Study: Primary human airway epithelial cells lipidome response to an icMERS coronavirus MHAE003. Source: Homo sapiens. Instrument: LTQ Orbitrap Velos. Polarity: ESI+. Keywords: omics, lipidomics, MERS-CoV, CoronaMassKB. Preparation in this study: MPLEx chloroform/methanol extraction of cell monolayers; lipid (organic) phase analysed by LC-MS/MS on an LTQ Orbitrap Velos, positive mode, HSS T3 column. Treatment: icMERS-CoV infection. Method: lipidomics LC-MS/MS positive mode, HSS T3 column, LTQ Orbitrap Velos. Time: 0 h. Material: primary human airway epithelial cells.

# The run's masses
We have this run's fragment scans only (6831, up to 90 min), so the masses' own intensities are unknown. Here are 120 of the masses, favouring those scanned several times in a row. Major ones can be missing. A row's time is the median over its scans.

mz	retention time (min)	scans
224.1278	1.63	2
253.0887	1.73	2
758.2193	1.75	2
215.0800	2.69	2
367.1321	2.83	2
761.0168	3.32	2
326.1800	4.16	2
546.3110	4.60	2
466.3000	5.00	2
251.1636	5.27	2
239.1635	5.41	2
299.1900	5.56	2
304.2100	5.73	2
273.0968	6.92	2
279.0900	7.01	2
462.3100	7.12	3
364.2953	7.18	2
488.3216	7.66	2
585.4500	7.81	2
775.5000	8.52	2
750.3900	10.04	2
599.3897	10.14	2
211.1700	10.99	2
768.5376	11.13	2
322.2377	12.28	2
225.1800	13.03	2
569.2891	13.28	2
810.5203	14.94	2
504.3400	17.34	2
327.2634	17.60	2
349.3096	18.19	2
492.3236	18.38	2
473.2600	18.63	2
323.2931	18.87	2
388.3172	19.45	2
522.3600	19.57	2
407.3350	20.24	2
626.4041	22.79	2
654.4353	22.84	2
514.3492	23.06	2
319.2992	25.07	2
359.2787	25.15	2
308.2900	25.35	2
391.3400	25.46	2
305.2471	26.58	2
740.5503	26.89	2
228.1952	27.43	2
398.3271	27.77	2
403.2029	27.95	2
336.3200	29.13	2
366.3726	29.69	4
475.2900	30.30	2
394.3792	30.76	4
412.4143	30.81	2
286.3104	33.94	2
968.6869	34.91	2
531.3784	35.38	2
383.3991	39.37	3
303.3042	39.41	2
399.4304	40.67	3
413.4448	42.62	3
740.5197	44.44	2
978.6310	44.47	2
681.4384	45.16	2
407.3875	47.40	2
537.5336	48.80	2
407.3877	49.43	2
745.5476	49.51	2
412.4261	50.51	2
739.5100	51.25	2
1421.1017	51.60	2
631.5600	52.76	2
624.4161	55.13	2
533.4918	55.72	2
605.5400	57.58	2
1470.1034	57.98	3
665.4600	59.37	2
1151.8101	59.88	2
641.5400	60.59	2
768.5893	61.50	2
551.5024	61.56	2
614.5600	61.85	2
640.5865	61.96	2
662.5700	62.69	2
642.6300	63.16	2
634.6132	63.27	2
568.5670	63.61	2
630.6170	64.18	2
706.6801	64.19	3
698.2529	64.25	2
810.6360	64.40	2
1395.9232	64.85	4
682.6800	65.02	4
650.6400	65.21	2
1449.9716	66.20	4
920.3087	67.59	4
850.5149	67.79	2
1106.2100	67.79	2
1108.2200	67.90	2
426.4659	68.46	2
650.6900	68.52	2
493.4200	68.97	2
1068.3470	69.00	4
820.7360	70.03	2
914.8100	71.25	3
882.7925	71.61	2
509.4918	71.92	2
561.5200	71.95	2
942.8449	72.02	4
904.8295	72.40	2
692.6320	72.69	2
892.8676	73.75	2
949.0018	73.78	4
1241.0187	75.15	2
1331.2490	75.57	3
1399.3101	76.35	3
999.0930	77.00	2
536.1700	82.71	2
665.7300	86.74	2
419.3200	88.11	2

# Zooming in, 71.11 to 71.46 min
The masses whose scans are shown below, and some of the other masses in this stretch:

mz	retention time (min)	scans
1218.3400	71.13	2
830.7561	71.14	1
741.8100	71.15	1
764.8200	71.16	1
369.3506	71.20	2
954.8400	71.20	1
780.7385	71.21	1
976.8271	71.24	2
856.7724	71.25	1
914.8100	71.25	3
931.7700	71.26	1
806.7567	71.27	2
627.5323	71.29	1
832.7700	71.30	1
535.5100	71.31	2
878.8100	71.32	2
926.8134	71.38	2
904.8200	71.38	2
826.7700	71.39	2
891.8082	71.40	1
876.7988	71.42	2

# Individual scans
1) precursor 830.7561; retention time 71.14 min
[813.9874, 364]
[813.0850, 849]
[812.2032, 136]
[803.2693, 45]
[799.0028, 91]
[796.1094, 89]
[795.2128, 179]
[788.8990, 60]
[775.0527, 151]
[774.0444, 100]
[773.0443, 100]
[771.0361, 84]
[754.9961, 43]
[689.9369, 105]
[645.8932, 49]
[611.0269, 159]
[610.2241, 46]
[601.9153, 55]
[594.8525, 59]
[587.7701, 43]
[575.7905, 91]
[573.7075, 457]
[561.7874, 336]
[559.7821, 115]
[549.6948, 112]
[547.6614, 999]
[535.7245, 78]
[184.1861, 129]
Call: Best ion formula, uncertain: C53H100NO5+. This scan alone may not settle the call.

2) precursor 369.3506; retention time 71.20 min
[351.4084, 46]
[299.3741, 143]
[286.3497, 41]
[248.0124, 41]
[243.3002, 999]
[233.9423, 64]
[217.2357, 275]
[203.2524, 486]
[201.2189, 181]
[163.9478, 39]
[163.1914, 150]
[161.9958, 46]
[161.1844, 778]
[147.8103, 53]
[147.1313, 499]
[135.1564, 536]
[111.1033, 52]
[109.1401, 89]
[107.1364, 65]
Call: The ion is C27H45+. This scan alone may not settle the call. Some main peaks are unassigned, so the spectrum may be mixed.

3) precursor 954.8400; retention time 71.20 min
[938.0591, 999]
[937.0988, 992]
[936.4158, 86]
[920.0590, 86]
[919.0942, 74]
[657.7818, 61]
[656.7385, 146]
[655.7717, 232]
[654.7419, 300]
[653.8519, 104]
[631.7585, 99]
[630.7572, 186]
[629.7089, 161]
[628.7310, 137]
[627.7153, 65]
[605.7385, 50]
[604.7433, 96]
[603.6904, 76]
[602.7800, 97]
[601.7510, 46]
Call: Best ion formula, uncertain: C61H110NO6+. The selected precursor is its M+2 isotope peak.

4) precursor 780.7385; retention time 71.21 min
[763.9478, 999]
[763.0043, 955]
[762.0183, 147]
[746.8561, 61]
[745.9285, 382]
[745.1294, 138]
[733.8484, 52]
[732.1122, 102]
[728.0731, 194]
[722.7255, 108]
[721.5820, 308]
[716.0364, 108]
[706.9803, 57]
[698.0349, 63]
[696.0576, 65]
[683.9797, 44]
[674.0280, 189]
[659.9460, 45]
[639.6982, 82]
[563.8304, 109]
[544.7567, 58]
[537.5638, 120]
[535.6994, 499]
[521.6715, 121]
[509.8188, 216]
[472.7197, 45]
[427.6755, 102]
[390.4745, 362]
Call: Best ion formula, uncertain: C49H98NO5+. This scan alone may not settle the call.

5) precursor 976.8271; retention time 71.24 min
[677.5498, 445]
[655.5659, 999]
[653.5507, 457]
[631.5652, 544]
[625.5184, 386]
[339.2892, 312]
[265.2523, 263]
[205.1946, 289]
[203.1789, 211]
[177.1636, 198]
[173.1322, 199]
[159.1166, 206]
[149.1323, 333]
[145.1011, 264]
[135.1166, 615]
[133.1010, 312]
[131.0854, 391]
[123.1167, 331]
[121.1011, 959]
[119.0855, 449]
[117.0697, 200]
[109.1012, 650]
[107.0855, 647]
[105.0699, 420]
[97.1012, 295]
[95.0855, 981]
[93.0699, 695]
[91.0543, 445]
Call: [M+NH4]+ of TG 60:8, C63H106O6 (rule-based lipid annotation).
Peak assignments:
- 91.0543 = C7H7+
- 93.0699 = C7H9+
- 95.0855 = C7H11+
- 97.1012 = C7H13+
- 105.0699 = C8H9+
- 107.0855 = C8H11+
- 109.1012 = C8H13+
- 117.0697 = C9H9+
- 119.0855 = C9H11+
- 121.1011 = C9H13+
- 123.1167 = C9H15+
- 131.0854 = C10H11+
- 133.1010 = C10H13+
- 135.1166 = C10H15+
- 145.1011 = C11H13+
- 149.1323 = C11H17+
- 159.1166 = C12H15+
- 173.1322 = C13H17+
- 177.1636 = C13H21+
- 203.1789 = C15H23+
- 205.1946 = C15H25+
- 265.2523 = C18H33O+
- 339.2892 = C21H39O3+
- 625.5184 = C41H69O4+
- 631.5652 = C41H75O4+
- 653.5507 = C43H73O4+
- 655.5659 = C43H75O4+
- 677.5498 = C45H73O4+

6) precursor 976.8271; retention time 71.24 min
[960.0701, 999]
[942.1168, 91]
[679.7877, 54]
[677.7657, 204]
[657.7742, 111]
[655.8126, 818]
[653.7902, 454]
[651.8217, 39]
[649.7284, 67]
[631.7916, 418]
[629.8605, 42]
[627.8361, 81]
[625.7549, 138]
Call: The ion is C63H110NO6+. This scan alone may not settle the call.

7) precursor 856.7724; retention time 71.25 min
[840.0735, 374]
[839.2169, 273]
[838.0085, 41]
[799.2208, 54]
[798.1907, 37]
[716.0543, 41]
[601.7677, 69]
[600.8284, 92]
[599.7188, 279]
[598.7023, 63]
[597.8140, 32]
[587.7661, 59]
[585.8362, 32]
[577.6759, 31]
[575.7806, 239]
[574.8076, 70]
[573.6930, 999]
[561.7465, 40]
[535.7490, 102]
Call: Best ion formula, uncertain: C55H102NO5+. This scan alone may not settle the call.

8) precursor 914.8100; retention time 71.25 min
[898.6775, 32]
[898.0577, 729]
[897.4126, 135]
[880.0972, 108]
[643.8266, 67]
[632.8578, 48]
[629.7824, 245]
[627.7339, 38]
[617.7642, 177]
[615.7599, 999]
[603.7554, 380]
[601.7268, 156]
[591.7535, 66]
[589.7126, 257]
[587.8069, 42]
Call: Best ion formula, uncertain: C58H108NO6+. This scan alone may not settle the call.

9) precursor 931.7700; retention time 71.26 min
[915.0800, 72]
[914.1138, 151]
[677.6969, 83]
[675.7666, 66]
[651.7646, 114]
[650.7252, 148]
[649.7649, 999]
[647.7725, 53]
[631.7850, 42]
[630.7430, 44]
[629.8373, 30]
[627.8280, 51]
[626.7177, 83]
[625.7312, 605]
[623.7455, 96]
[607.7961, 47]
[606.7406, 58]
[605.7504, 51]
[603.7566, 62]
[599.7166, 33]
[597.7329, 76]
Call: The ion is C59H104NaO6+. This scan alone may not settle the call.

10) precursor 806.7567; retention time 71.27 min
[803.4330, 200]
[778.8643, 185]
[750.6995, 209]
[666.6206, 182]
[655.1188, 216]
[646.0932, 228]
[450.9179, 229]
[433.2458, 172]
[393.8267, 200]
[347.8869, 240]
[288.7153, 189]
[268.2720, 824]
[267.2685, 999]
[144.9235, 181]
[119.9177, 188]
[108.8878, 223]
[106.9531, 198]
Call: Best ion formula, uncertain: C51H100NO5+.

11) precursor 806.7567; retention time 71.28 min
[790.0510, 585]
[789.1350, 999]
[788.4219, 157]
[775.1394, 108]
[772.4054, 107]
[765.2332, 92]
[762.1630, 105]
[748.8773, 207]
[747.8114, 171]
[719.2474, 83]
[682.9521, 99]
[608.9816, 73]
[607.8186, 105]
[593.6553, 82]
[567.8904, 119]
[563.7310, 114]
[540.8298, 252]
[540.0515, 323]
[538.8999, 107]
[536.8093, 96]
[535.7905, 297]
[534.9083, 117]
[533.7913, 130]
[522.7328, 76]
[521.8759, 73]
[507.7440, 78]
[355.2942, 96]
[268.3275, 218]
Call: Best ion formula, uncertain: C51H100NO5+. This scan alone may not settle the call.

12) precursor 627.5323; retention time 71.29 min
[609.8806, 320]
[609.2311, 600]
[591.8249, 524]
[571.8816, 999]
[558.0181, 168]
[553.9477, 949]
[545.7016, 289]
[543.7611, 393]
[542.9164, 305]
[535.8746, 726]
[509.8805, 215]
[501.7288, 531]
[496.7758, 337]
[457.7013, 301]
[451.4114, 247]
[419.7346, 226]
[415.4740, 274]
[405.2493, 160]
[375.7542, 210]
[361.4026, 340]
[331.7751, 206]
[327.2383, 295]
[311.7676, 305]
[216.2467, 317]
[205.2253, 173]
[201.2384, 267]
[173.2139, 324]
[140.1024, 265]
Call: Likely inorganic or metal-containing ion. Confidence 0.65.

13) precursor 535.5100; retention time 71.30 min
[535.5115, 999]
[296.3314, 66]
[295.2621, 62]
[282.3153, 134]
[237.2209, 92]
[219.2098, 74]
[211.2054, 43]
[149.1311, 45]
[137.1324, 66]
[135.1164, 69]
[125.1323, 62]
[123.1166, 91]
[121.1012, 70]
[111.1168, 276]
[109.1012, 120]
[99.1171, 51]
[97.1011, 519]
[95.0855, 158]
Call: Best ion formula, uncertain: C35H67O3+. Confidence 0.58.
Peak assignments:
- 95.0855 = C7H11+
- 97.1011 = C7H13+
- 99.1171 = C7H15+
- 109.1012 = C8H13+
- 111.1168 = C8H15+
- 121.1012 = C9H13+
- 123.1166 = C9H15+
- 125.1323 = C9H17+
- 135.1164 = C10H15+
- 137.1324 = C10H17+
- 211.2054 = C14H27O+
- 219.2098 = C16H27+
- 237.2209 = C16H29O+
- 295.2621 = C19H35O2+
- 535.5115 = C35H67O3+ precursor

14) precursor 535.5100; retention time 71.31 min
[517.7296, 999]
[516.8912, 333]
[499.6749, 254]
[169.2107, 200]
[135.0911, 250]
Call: Likely inorganic or metal-containing ion. Confidence 0.65.

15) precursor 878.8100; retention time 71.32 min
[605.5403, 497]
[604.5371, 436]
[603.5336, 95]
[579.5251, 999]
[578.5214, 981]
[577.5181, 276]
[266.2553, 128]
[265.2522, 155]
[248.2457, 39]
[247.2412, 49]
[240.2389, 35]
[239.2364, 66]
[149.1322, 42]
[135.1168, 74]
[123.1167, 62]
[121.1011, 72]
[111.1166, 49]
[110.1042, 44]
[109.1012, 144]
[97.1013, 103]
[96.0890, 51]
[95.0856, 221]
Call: Best ion formula, uncertain: C55H106NO6+. The selected precursor is its M+2 isotope peak.

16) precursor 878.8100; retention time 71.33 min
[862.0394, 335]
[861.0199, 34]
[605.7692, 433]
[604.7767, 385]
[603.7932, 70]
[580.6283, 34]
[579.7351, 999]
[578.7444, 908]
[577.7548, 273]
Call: Best ion formula, uncertain: C55H106NO6+. The selected precursor is its M+2 isotope peak.

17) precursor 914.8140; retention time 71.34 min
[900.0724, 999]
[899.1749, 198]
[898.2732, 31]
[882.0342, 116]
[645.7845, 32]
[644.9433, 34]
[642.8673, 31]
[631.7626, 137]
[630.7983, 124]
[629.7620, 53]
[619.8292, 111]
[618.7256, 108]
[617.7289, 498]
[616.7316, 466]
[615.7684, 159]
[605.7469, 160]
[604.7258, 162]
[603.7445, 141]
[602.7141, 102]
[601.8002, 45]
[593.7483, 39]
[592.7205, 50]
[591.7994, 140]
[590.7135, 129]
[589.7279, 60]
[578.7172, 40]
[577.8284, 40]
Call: Best ion formula, uncertain: C58H108NO6+.

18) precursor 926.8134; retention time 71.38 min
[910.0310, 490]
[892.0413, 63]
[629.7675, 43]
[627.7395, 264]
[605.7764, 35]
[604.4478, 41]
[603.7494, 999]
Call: Best ion formula, uncertain: C59H108NO6+.

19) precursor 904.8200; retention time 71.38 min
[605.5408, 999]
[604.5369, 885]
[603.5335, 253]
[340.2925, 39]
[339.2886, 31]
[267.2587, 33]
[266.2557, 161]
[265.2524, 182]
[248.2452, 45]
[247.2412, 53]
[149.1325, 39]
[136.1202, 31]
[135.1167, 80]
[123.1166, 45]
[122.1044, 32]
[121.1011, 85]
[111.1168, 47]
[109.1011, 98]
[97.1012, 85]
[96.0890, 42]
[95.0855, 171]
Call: Best ion formula, uncertain: C57H108NO6+. The selected precursor is its M+2 isotope peak.

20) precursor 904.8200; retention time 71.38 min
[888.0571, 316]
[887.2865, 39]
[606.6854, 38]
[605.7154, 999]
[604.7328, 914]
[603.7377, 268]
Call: Best ion formula, uncertain: C57H108NO6+. The selected precursor is its M+2 isotope peak.

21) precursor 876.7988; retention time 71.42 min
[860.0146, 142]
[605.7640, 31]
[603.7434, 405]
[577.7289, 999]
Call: The ion is C55H106NO6+. This scan alone may not settle the call.

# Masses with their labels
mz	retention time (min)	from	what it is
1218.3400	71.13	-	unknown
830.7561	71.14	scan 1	tentatively C53H100NO5+
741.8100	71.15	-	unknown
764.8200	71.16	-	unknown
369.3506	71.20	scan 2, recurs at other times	probably C27H45+ (the spectrum may be mixed) (perhaps background, or a peak's tail)
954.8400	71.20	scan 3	perhaps an isotope peak of C61H110NO6+
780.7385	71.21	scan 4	tentatively C49H98NO5+
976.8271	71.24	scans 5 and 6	TG 60:8, C63H106O6 [M+NH4]+
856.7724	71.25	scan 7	tentatively C55H102NO5+
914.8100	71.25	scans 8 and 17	tentatively C58H108NO6+
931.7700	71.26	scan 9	probably C59H104NaO6+
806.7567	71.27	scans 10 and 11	tentatively C51H100NO5+
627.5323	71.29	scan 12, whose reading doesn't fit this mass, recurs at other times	unknown (perhaps background, or a peak's tail)
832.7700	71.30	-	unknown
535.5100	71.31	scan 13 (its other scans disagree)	tentatively C35H67O3+
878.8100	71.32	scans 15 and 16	perhaps an isotope peak of C55H106NO6+
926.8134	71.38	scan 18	tentatively C59H108NO6+
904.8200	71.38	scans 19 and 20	perhaps an isotope peak of C57H108NO6+
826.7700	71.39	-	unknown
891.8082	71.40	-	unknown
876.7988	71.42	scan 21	probably C55H106NO6+